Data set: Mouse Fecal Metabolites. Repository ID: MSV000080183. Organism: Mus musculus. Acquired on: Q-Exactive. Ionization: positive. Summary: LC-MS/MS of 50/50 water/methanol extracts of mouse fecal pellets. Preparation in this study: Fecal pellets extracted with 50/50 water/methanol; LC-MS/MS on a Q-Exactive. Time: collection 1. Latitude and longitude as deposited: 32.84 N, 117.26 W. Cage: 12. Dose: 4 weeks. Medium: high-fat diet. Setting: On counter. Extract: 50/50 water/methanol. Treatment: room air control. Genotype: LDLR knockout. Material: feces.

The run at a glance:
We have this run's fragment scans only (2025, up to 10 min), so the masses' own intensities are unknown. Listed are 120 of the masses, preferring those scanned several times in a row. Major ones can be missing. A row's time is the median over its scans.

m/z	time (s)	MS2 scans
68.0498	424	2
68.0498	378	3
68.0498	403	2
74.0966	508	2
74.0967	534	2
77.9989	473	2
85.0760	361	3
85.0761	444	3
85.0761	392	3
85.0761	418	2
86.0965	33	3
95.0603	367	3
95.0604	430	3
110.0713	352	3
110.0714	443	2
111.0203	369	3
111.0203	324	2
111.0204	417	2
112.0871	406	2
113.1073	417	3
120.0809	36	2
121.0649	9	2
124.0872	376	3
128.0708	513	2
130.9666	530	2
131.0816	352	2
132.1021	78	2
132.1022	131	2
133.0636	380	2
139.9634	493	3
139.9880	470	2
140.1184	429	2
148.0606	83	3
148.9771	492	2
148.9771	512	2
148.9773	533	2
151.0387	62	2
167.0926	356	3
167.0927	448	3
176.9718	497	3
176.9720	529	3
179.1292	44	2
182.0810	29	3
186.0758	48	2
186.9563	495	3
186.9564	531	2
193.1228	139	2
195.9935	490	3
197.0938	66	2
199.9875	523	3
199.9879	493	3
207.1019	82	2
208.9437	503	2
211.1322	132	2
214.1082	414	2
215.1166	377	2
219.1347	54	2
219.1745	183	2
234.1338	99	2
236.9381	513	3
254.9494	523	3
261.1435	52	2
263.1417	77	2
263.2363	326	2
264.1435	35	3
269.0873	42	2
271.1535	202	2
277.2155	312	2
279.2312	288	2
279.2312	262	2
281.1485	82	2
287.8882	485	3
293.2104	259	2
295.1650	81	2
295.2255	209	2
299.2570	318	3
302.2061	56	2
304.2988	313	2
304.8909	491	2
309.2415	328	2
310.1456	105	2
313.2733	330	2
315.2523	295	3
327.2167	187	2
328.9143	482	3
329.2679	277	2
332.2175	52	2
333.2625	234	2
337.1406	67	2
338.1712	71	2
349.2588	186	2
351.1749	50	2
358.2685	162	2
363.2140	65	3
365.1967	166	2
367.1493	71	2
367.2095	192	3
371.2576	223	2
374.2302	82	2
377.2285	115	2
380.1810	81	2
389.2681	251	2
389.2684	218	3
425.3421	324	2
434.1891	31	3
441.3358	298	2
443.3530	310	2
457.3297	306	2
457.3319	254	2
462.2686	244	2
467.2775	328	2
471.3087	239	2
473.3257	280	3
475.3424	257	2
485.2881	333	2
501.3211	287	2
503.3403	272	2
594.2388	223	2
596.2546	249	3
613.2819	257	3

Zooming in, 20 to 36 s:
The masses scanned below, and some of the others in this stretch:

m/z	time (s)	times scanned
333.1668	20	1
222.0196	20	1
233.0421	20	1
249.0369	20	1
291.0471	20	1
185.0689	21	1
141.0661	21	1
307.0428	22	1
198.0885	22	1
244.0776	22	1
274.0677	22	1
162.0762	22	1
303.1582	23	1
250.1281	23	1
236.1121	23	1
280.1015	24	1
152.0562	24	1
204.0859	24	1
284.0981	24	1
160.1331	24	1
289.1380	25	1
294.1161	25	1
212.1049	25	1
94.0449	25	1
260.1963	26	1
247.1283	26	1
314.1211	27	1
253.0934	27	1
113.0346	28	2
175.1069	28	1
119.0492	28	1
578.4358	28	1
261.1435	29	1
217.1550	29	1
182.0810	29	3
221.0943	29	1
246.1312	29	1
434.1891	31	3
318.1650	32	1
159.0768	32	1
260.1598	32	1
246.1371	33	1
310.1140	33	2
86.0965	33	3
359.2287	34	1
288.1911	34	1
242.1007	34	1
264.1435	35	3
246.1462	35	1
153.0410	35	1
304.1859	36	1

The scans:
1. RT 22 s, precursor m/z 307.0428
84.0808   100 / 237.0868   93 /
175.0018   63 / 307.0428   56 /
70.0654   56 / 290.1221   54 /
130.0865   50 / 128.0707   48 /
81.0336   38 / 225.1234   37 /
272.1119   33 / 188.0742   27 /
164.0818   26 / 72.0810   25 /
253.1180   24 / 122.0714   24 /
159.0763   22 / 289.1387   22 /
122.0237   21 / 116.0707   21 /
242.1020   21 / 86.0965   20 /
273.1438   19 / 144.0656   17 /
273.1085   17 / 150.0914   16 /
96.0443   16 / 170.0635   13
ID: Mass differences fit C5H8O4 to 175.0018. Small ions: 144.0656 C6H10NO3+, 116.0707 C5H10NO2+, 86.0965 C5H12N+, 84.0808 C5H10N+, 72.0810 C4H10N+, 70.0654 C4H8N+. Often a marker: 86.0965 (leucine or isoleucine immonium), 84.0808 (lysine or pipecolate immonium), 70.0654 (proline immonium); isomers are possible. Formula: undetermined. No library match.

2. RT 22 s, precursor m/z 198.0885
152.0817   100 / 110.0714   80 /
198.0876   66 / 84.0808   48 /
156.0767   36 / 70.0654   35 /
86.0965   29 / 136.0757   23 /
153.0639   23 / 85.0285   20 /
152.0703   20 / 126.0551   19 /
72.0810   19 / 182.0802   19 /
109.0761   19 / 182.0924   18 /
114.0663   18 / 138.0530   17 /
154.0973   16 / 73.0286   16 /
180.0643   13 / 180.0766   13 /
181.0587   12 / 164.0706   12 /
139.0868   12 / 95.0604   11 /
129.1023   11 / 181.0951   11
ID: [M+H]+ of C8H11N3O3; best candidate, uncertain: N-Acetylhistidine, CC(=O)NC(Cc1cnc[nH]1)C(=O)O.
Possible structures for C8H11N3O3 [M+H]+ (probability): 0.66 N-Acetylhistidine, CC(=O)NC(Cc1cnc[nH]1)C(=O)O; 0.34 none of these
Annotated peaks: 70.0654 C4H8N+; 72.0810 C4H10N+; 73.0286 C3H5O2+; 84.0808 C5H10N+; 85.0285 C4H5O2+; 86.0965 C5H12N+; 95.0604 C5H7N2+; 109.0761 C6H9N2+ (C2H3NO3 lost); 110.0714 C5H8N3+ (C3H4O3 lost); 114.0663 C4H8N3O+ (C4H4O2 lost); 126.0551 C6H8NO2+ (C2H4N2O lost); 139.0868 C7H11N2O+ (CHNO2 lost); 152.0817 C7H10N3O+ (CH2O2 lost); 154.0973 C7H12N3O+ (CO2 lost); 156.0767 C6H10N3O2+ (C2H2O lost); 180.0766 C8H10N3O2+ (H2O lost); 198.0876 precursor

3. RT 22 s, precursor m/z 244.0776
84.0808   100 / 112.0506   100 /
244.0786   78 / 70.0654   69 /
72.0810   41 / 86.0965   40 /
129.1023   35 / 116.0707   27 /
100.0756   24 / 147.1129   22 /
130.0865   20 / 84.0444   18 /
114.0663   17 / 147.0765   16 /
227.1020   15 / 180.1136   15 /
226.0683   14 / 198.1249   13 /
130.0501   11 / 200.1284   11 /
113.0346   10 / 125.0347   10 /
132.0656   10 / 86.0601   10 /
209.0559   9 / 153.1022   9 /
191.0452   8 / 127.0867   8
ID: Ion C8H15NNaO6+, likely [M+Na]+ of C8H15NO6; structure open.
Possible structures for C8H15NO6 [M+Na]+ (probability): 0.25 N-acetylglucosamine, CC(=O)NC1C(O)OC(CO)C(O)C1O; 0.14 CN(C=O)C1C(O)OC(CO)C(O)C1O; 0.09 N-Acetyl-D-Mannosamine, CC(=O)NC(C=O)C(O)C(O)C(O)CO; 0.52 none of these
Annotated peaks: 70.0654 C4H8N+; 72.0810 C4H10N+; 84.0444 C4H6NO+; 84.0808 C5H10N+; 86.0601 C4H8NO+; 86.0965 C5H12N+; 100.0756 C5H10NO+; 116.0707 C5H10NO2+; 130.0501 C5H8NO3+; 130.0865 C6H12NO2+; 132.0656 C5H10NO3+; 226.0683 C8H13NNaO5+ (H2O lost); 244.0786 precursor

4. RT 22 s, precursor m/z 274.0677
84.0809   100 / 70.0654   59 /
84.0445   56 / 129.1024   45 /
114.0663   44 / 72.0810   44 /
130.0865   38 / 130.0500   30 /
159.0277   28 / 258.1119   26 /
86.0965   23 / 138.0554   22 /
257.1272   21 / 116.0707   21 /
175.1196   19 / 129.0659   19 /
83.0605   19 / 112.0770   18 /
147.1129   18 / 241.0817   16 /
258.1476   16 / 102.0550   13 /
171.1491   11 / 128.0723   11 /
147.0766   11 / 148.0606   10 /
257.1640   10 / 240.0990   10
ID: Ion C9H17KNO6+, likely [M+K]+ of C9H17NO6; structure open. Another ion of the same compound would help confirm this.
Annotated peaks: 70.0654 C4H8N+; 72.0810 C4H10N+; 84.0445 C4H6NO+; 84.0809 C5H10N+; 86.0965 C5H12N+; 102.0550 C4H8NO2+; 112.0770 C6H10NO+; 116.0707 C5H10NO2+; 130.0500 C5H8NO3+; 130.0865 C6H12NO2+; 138.0554 C7H8NO2+; 148.0606 C5H10NO4+; 159.0277 C6H7O5+

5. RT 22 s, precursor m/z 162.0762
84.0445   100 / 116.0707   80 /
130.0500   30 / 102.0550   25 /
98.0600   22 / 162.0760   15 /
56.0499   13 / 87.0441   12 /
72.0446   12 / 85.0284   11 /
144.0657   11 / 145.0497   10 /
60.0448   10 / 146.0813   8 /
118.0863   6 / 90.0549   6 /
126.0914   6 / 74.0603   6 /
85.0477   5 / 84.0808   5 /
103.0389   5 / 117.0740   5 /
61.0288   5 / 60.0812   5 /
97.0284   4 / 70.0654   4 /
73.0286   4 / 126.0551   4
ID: [M+H]+ of C6H11NO4, probably Glutamic acid gamma methyl ester, COC(=O)CCC(N)C(=O)O.
Possible structures for C6H11NO4 [M+H]+ (probability): 0.82 Glutamic acid gamma methyl ester, COC(=O)CCC(N)C(=O)O; 0.18 none of these
Annotated peaks: 56.0499 C3H6N+; 60.0448 C2H6NO+; 60.0812 C3H10N+; 61.0288 C2H5O2+; 70.0654 C4H8N+ (C2H4O4 lost); 72.0446 C3H6NO+ (C3H6O3 lost); 73.0286 C3H5O2+ (C3H7NO2 lost); 74.0603 C3H8NO+ (C3H4O3 lost); 84.0445 C4H6NO+ (C2H6O3 lost); 84.0808 C5H10N+ (CH2O4 lost); 85.0284 C4H5O2+ (C2H7NO2 lost); 87.0441 C4H7O2+ (C2H5NO2 lost); 90.0549 C3H8NO2+ (C3H4O2 lost); 97.0284 C5H5O2+; 98.0600 C5H8NO+ (CH2O2 + H2O lost); 102.0550 C4H8NO2+ (C2H4O2 lost); 103.0389 C4H7O3+ (C2H5NO lost); 116.0707 C5H10NO2+ (CH2O2 lost); 118.0863 C5H12NO2+ (CO2 lost); 126.0551 C6H8NO2+ (2 H2O lost); 130.0500 C5H8NO3+ (CH4O lost); 144.0657 C6H10NO3+ (H2O lost); 145.0497 C6H9O4+ (NH3 lost); 162.0760 precursor

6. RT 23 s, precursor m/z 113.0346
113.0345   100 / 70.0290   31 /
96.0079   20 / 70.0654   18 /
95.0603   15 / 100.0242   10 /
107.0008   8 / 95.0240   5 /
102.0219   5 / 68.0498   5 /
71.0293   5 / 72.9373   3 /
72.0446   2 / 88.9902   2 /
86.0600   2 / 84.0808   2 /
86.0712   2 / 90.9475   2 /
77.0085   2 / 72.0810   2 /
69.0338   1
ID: Ion C4H5N2O2+, likely [M+H]+ of C4H4N2O2; structure open.

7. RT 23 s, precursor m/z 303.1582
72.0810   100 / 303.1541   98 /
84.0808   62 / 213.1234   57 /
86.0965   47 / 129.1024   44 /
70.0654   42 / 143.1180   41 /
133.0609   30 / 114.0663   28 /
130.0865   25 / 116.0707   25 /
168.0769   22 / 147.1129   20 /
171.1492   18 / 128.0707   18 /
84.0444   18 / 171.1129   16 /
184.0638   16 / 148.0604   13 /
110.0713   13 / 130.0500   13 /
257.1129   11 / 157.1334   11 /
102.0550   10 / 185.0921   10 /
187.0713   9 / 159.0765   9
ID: Small ions: 116.0707 C5H10NO2+, 102.0550 C4H8NO2+, 86.0965 C5H12N+, 84.0808 C5H10N+, 84.0444 C4H6NO+, 72.0810 C4H10N+, 70.0654 C4H8N+. Often a marker: 86.0965 (leucine or isoleucine immonium), 84.0808 (lysine or pipecolate immonium), 84.0444 (glutamate or glutamine fragment); isomers are possible. Tentative formulas, best first: C12H24N4O3P+, score 0.11. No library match.

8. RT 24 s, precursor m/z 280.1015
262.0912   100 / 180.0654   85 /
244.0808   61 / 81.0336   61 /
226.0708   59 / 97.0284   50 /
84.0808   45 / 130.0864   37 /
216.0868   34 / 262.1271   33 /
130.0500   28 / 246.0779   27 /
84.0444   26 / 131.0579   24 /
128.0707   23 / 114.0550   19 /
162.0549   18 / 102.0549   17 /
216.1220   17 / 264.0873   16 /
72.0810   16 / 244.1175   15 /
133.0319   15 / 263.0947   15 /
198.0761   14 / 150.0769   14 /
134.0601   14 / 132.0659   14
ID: Ion C10H18NO8+, likely [M+H]+ of C10H17NO8; structure open. This scan alone may not settle the call.
Possible structures for C10H17NO8 [M+H]+ (probability): 0.05 O=C(O)CCC(NCC1(O)OCC(O)C1O)C(=O)O (in silico); 0.03 O=C(O)CCC(NCC(=O)C(O)C(O)CO)C(=O)O (in silico); 0.03 NC(CCC(=O)O)C(=O)OCC1OC(O)C(O)C1O; 0.89 none of these
Annotated peaks: 72.0810 C4H10N+; 81.0336 C5H5O+; 84.0444 C4H6NO+; 84.0808 C5H10N+; 97.0284 C5H5O2+; 102.0549 C4H8NO2+; 114.0550 C5H8NO2+; 128.0707 C6H10NO2+; 130.0500 C5H8NO3+; 130.0864 C6H12NO2+; 132.0659 C5H10NO3+; 134.0601 C8H8NO+; 150.0769 C5H12NO4+; 162.0549 C9H8NO2+; 180.0654 C9H10NO3+; 198.0761 C9H12NO4+; 216.0868 C9H14NO5+ (CH2O2 + H2O lost); 226.0708 C10H12NO5+ (3 H2O lost); 244.0808 C10H14NO6+ (2 H2O lost); 262.0912 C10H16NO7+ (H2O lost)

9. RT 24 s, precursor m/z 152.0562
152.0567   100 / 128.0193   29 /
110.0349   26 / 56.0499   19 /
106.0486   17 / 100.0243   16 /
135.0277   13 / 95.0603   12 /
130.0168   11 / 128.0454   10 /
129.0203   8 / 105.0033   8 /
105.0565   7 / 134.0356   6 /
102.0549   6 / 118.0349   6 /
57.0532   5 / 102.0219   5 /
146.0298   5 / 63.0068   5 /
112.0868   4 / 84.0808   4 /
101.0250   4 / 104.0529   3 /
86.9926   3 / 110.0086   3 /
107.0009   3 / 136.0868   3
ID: Composition C5H6N5O+; not identified further. This scan alone may not settle the call.

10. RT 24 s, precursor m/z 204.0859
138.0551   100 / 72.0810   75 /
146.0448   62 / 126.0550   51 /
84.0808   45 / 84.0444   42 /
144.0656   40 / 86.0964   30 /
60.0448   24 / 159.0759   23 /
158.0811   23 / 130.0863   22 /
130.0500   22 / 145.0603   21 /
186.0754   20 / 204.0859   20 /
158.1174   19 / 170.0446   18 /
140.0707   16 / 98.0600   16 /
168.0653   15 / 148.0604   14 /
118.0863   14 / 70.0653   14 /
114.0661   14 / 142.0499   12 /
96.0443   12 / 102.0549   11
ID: [M+H-H2O]+ of C8H15NO6; a weak lead is N-acetylglucosamine, CC(=O)NC1C(O)OC(CO)C(O)C1O or something close to it.
Possible structures (probability): 0.23 N-acetylglucosamine, CC(=O)NC1C(O)OC(CO)C(O)C1O as [M+H-H2O]+; 0.03 CC(=O)NC1C2COC(O2)C(O)C1O as [M+H]+; 0.74 none of these
Annotated peaks: 60.0448 C2H6NO+; 70.0653 C4H8N+; 72.0810 C4H10N+; 84.0444 C4H6NO+; 84.0808 C5H10N+; 86.0964 C5H12N+; 96.0443 C5H6NO+; 98.0600 C5H8NO+; 102.0549 C4H8NO2+; 118.0863 C5H12NO2+ (C3H2O3 lost); 126.0550 C6H8NO2+ (C2H6O3 lost); 130.0500 C5H8NO3+ (C3H6O2 lost); 130.0863 C6H12NO2+ (C2H2O3 lost); 138.0551 C7H8NO2+; 140.0707 C7H10NO2+ (CH2O2 + H2O lost); 142.0499 C6H8NO3+ (C2H6O2 lost); 144.0656 C6H10NO3+ (C2H4O2 lost); 146.0448 C5H8NO4+ (C3H6O lost); 148.0604 C5H10NO4+ (C3H4O lost); 158.0811 C7H12NO3+ (CH2O2 lost); 168.0653 C8H10NO3+ (2 H2O lost); 170.0446 C7H8NO4+; 186.0754 C8H12NO4+ (H2O lost); 204.0859 precursor

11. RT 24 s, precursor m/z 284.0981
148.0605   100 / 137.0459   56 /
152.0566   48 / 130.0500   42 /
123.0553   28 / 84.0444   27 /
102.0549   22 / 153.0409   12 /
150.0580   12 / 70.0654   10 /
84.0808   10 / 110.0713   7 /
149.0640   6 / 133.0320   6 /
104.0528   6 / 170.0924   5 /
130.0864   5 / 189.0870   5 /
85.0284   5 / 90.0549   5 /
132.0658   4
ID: Best ion formula, uncertain: C10H14N5O5+.
Annotated peaks: 70.0654 C4H8N+; 84.0444 C4H6NO+; 84.0808 C5H10N+; 85.0284 C4H5O2+; 90.0549 C3H8NO2+; 102.0549 C4H8NO2+; 110.0713 C5H8N3+; 123.0553 C6H7N2O+; 130.0500 C5H8NO3+; 130.0864 C6H12NO2+; 132.0658 C5H10NO3+; 137.0459 C5H5N4O+; 148.0605 C5H10NO4+; 152.0566 C5H6N5O+; 153.0409 C5H5N4O2+; 170.0924 C7H12N3O2+; 189.0870 C7H13N2O4+ (C3HN3O lost)

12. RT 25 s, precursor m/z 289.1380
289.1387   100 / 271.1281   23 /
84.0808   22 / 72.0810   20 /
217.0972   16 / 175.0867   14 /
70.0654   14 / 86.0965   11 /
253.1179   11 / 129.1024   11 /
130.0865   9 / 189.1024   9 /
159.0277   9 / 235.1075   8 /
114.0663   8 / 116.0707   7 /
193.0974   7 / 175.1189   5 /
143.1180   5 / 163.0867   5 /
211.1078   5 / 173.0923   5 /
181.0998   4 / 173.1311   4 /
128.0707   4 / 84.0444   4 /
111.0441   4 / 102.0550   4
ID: Ion C12H21N2O6+, likely [M+H]+ of C12H20N2O6; structure open.
Annotated peaks: 70.0654 C4H8N+; 72.0810 C4H10N+; 84.0444 C4H6NO+; 84.0808 C5H10N+; 86.0965 C5H12N+; 102.0550 C4H8NO2+; 111.0441 C6H7O2+; 116.0707 C5H10NO2+; 128.0707 C6H10NO2+; 129.1024 C6H13N2O+; 130.0865 C6H12NO2+; 143.1180 C7H15N2O+; 159.0277 C6H7O5+; 163.0867 C9H11N2O+; 173.0923 C7H13N2O3+; 175.0867 C10H11N2O+; 189.1024 C11H13N2O+; 193.0974 C10H13N2O2+; 211.1078 C10H15N2O3+ (C2H6O3 lost); 217.0972 C12H13N2O2+; 235.1075 C12H15N2O3+ (3 H2O lost); 253.1179 C12H17N2O4+ (2 H2O lost); 271.1281 C12H19N2O5+ (H2O lost); 289.1387 precursor

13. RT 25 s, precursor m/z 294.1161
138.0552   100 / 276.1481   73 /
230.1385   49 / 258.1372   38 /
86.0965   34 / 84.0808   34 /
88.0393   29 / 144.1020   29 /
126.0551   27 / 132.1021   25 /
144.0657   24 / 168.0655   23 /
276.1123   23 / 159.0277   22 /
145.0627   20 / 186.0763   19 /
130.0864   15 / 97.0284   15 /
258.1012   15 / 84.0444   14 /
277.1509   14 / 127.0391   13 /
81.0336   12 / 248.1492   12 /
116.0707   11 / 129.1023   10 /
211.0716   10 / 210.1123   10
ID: [M+H]+ of C11H19NO8; best candidate, uncertain: N-Acetylmuramic Acid, CC(=O)NC1C(O)OC(CO)C(O)C1OC(C)C(=O)O. Likely class: Organooxygen compounds.
Possible structures for C11H19NO8 [M+H]+ (probability): 0.66 N-Acetylmuramic Acid, CC(=O)NC1C(O)OC(CO)C(O)C1OC(C)C(=O)O; 0.34 none of these
Annotated peaks: 81.0336 C5H5O+; 84.0444 C4H6NO+; 84.0808 C5H10N+; 86.0965 C5H12N+; 88.0393 C3H6NO2+; 97.0284 C5H5O2+; 116.0707 C5H10NO2+; 126.0551 C6H8NO2+; 127.0391 C6H7O3+; 130.0864 C6H12NO2+; 132.1021 C6H14NO2+; 138.0552 C7H8NO2+; 144.0657 C6H10NO3+; 144.1020 C7H14NO2+; 159.0277 C6H7O5+; 168.0655 C8H10NO3+; 186.0763 C8H12NO4+

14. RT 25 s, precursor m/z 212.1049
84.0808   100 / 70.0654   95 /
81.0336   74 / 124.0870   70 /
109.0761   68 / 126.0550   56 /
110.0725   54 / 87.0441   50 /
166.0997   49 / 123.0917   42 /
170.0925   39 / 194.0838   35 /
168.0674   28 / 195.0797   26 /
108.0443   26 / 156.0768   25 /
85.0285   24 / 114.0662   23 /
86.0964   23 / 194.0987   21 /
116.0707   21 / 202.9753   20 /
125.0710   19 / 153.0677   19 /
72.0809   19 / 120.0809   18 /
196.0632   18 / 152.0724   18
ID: Mass differences fit NH3 to 195.0797, CH2O2 to 166.0997. Small ions: 123.0917 C7H11N2+, 120.0809 C8H10N+, 116.0707 C5H10NO2+, 109.0761 C6H9N2+, 87.0441 C4H7O2+, 86.0964 C5H12N+, 85.0285 C4H5O2+, 84.0808 C5H10N+, 72.0809 C4H10N+, 70.0654 C4H8N+. Often a marker: 120.0809 (phenylalanine immonium), 86.0964 (leucine or isoleucine immonium), 84.0808 (lysine or pipecolate immonium); isomers are possible. Tentative formulas, best first: C7H19NO4P+, score 0.12. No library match.

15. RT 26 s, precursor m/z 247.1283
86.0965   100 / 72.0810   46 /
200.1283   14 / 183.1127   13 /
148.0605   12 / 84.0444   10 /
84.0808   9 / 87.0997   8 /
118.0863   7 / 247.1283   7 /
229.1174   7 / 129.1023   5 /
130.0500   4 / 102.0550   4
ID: Ion C10H19N2O5+, likely [M+H]+ of C10H18N2O5; structure open.
Possible structures for C10H18N2O5 [M+H]+ (probability): 0.13 Ile-Asp, CCC(C)C(N)C(=O)NC(CC(=O)O)C(=O)O; 0.11 Leu-Asp, CC(C)CC(N)C(=O)NC(CC(=O)O)C(=O)O; 0.07 Asp-Ile, CCC(C)C(NC(=O)C(N)CC(=O)O)C(=O)O; 0.69 none of these
Annotated peaks: 72.0810 C4H10N+; 84.0444 C4H6NO+; 84.0808 C5H10N+; 86.0965 C5H12N+; 102.0550 C4H8NO2+; 118.0863 C5H12NO2+; 129.1023 C6H13N2O+; 130.0500 C5H8NO3+; 148.0605 C5H10NO4+ (C5H9NO lost); 183.1127 C9H15N2O2+ (CH2O2 + H2O lost); 229.1174 C10H17N2O4+ (H2O lost); 247.1283 precursor

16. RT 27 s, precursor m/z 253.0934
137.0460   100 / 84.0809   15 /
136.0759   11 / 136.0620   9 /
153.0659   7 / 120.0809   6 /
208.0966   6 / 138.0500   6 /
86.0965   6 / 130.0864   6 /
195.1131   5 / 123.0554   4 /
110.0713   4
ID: [M+H]+ of C10H12N4O4, probably Deoxyinosine, O=c1[nH]cnc2c1ncn2C1CC(O)C(CO)O1.
Possible structures for C10H12N4O4 [M+H]+ (probability): 0.70 Deoxyinosine, O=c1[nH]cnc2c1ncn2C1CC(O)C(CO)O1; 0.30 none of these
Annotated peaks: 84.0809 C5H10N+; 110.0713 C5H8N3+; 120.0809 C8H10N+; 123.0554 C6H7N2O+; 136.0759 C8H10NO+; 137.0460 C5H5N4O+; 153.0659 C7H9N2O2+

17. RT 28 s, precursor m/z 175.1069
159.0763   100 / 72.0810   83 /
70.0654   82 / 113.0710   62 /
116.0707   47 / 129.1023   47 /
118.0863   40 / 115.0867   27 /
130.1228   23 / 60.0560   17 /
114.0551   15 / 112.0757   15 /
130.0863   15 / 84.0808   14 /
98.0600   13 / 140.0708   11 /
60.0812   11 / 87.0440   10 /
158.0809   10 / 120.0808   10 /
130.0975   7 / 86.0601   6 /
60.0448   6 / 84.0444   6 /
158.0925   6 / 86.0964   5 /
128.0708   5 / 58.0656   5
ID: [M+H]+ of C7H14N2O3; a weak lead is Gly-Val, CC(C)C(NC(=O)CN)C(=O)O or something close to it.
Possible structures for C7H14N2O3 [M+H]+ (probability): 0.44 Gly-Val, CC(C)C(NC(=O)CN)C(=O)O; 0.56 none of these
Annotated peaks: 58.0656 C3H8N+; 60.0448 C2H6NO+; 60.0812 C3H10N+; 70.0654 C4H8N+; 72.0810 C4H10N+; 84.0444 C4H6NO+ (C3H9NO2 lost); 84.0808 C5H10N+ (C2H5NO3 lost); 86.0601 C4H8NO+ (C3H7NO2 lost); 86.0964 C5H12N+ (C2H3NO3 lost); 87.0440 C4H7O2+ (C3H8N2O lost); 98.0600 C5H8NO+ (C2H7NO2 lost); 112.0757 C6H10NO+ (CH5NO2 lost); 113.0710 C5H9N2O+ (C2H6O2 lost); 114.0551 C5H8NO2+ (C2H7NO lost); 115.0867 C5H11N2O+ (C2H4O2 lost); 116.0707 C5H10NO2+ (C2H5NO lost); 118.0863 C5H12NO2+ (C2H3NO lost); 128.0708 C6H10NO2+ (CH5NO lost); 129.1023 C6H13N2O+ (CH2O2 lost); 130.0863 C6H12NO2+ (CH3NO lost); 140.0708 C7H10NO2+ (H2O + NH3 lost); 158.0809 C7H12NO3+ (NH3 lost); 159.0763 C6H11N2O3+ (CH4 lost)

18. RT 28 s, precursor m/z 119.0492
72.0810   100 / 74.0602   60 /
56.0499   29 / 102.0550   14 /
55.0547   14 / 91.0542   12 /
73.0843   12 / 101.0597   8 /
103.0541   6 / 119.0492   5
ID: Best ion formula, uncertain: C8H7O+. Possibly formed in the source. Much of the strong signal is not assigned to this ion.

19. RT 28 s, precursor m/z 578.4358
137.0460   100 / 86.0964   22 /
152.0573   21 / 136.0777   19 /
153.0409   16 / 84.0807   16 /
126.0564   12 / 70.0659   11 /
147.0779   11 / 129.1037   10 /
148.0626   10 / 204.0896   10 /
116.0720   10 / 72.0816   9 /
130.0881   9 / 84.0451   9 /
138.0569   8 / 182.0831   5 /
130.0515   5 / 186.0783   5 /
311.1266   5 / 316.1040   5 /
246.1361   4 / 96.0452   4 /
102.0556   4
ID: Small ions: 86.0964 C5H12N+, 84.0807 C5H10N+, 84.0451 C4H6NO+, 72.0816 C4H10N+, 70.0659 C4H8N+. Often a marker: 86.0964 (leucine or isoleucine immonium), 84.0807 (lysine or pipecolate immonium); isomers are possible. Formula: undetermined. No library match.

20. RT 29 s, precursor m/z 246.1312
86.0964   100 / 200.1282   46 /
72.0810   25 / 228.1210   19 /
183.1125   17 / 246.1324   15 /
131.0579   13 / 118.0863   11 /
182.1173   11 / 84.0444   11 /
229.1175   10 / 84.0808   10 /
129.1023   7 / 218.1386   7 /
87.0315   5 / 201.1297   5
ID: Ion C11H20NO5+, likely [M+H]+ of C11H19NO5; structure open.
Annotated peaks: 72.0810 C4H10N+; 84.0444 C4H6NO+; 84.0808 C5H10N+; 86.0964 C5H12N+; 118.0863 C5H12NO2+; 182.1173 C10H16NO2+ (CH2O2 + H2O lost); 200.1282 C10H18NO3+ (CH2O2 lost); 218.1386 C10H20NO4+ (CO lost); 246.1324 precursor

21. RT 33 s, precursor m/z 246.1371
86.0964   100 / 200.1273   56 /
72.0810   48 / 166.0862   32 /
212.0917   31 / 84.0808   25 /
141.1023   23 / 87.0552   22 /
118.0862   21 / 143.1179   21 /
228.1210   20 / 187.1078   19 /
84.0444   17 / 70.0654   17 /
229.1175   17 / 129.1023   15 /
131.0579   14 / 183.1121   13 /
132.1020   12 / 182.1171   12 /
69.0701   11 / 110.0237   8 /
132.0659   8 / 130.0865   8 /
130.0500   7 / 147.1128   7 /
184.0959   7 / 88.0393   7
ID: Small ions: 87.0552 C3H7N2O+, 86.0964 C5H12N+, 84.0808 C5H10N+, 84.0444 C4H6NO+, 72.0810 C4H10N+, 70.0654 C4H8N+, 69.0701 C5H9+. Often a marker: 86.0964 (leucine or isoleucine immonium), 84.0808 (lysine or pipecolate immonium), 84.0444 (glutamate or glutamine fragment); isomers are possible. Formula: undetermined. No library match.

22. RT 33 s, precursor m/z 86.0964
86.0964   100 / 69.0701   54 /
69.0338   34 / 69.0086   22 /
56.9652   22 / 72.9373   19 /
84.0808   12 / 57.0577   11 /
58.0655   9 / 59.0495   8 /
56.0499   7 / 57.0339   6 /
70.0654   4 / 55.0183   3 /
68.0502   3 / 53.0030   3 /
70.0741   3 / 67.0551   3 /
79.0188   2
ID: Ion C5H12N+, likely [M+H]+ of C5H11N; structure open.

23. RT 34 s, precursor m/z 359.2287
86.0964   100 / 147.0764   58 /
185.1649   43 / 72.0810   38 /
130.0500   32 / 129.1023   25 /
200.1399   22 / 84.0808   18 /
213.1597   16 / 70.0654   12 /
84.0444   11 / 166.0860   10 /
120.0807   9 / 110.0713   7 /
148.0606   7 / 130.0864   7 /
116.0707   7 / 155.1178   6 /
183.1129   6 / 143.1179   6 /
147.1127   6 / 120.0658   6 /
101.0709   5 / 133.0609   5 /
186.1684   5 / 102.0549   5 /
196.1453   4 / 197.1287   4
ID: Ion C16H31N4O5+, likely [M+H]+ of C16H30N4O5; structure open. Likely class: Polypeptides.
Possible structures for C16H30N4O5 [M+H]+ (probability): 0.21 Val-Leu-Gln, CC(C)CC(NC(=O)C(N)C(C)C)C(=O)NC(CCC(N)=O)C(=O)O; 0.12 Val-Ile-Gln, CCC(C)C(NC(=O)C(N)C(C)C)C(=O)NC(CCC(N)=O)C(=O)O; 0.67 none of these
Annotated peaks: 70.0654 C4H8N+; 72.0810 C4H10N+; 84.0444 C4H6NO+; 84.0808 C5H10N+; 86.0964 C5H12N+; 101.0709 C4H9N2O+; 102.0549 C4H8NO2+; 110.0713 C5H8N3+; 116.0707 C5H10NO2+; 120.0658 C4H10NO3+; 120.0807 C8H10N+; 129.1023 C6H13N2O+; 130.0500 C5H8NO3+; 130.0864 C6H12NO2+; 133.0609 C4H9N2O3+; 143.1179 C7H15N2O+; 147.0764 C5H11N2O3+; 147.1127 C6H15N2O2+; 148.0606 C5H10NO4+; 155.1178 C8H15N2O+; 166.0860 C9H12NO2+; 183.1129 C9H15N2O2+; 185.1649 C10H21N2O+; 196.1453 C10H18N3O+; 197.1287 C10H17N2O2+; 200.1399 C9H18N3O2+; 213.1597 C11H21N2O2+

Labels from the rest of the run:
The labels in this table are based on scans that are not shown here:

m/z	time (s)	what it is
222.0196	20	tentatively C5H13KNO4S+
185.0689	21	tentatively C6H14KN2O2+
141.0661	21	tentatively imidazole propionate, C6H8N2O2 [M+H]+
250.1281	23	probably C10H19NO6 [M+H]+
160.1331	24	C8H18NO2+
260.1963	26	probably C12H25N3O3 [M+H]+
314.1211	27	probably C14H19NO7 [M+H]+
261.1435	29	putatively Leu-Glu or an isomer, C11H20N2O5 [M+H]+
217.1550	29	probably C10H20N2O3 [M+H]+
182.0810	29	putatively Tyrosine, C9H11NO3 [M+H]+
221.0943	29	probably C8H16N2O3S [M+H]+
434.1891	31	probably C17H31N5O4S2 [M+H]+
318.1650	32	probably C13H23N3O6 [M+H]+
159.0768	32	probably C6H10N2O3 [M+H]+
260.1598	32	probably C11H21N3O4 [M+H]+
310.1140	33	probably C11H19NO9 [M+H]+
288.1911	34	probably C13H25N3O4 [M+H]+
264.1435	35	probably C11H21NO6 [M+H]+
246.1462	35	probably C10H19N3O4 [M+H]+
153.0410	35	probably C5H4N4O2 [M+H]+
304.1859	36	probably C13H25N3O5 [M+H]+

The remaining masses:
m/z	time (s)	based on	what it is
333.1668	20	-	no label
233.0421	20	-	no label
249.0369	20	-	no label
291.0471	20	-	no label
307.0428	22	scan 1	no label
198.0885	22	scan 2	tentatively N-Acetylhistidine, C8H11N3O3 [M+H]+
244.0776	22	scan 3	probably C8H15NO6 [M+Na]+
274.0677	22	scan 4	probably C9H17NO6 [M+K]+
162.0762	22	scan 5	likely Glutamic acid gamma methyl ester, C6H11NO4 [M+H]+
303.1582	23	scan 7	no label
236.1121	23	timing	probably [M+H]+ of the molecule that gives 274.0677 (C9H17NO6)
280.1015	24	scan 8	probably C10H17NO8 [M+H]+
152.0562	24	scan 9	probably C5H6N5O+
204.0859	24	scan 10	tentatively N-acetylglucosamine or an isomer, C8H15NO6 [M+H-H2O]+
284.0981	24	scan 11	tentatively C10H14N5O5+
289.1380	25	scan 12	probably C12H20N2O6 [M+H]+
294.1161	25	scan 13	tentatively N-Acetylmuramic Acid, C11H19NO8 [M+H]+
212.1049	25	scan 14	no label
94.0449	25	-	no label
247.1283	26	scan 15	probably C10H18N2O5 [M+H]+
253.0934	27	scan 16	likely Deoxyinosine, C10H12N4O4 [M+H]+
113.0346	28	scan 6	probably C4H4N2O2 [M+H]+
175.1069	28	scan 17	tentatively Gly-Val or an isomer, C7H14N2O3 [M+H]+
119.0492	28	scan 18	tentatively C8H7O+ (the spectrum may be mixed)
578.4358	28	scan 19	no label
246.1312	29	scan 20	probably C11H19NO5 [M+H]+
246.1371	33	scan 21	no label
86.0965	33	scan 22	probably C5H11N [M+H]+
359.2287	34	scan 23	probably C16H30N4O5 [M+H]+
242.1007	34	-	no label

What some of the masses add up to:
- At 22 s, 2 masses probably come from one molecule, C9H17NO6: 274.0677 [M+K]+ and 236.1121 [M+H]+.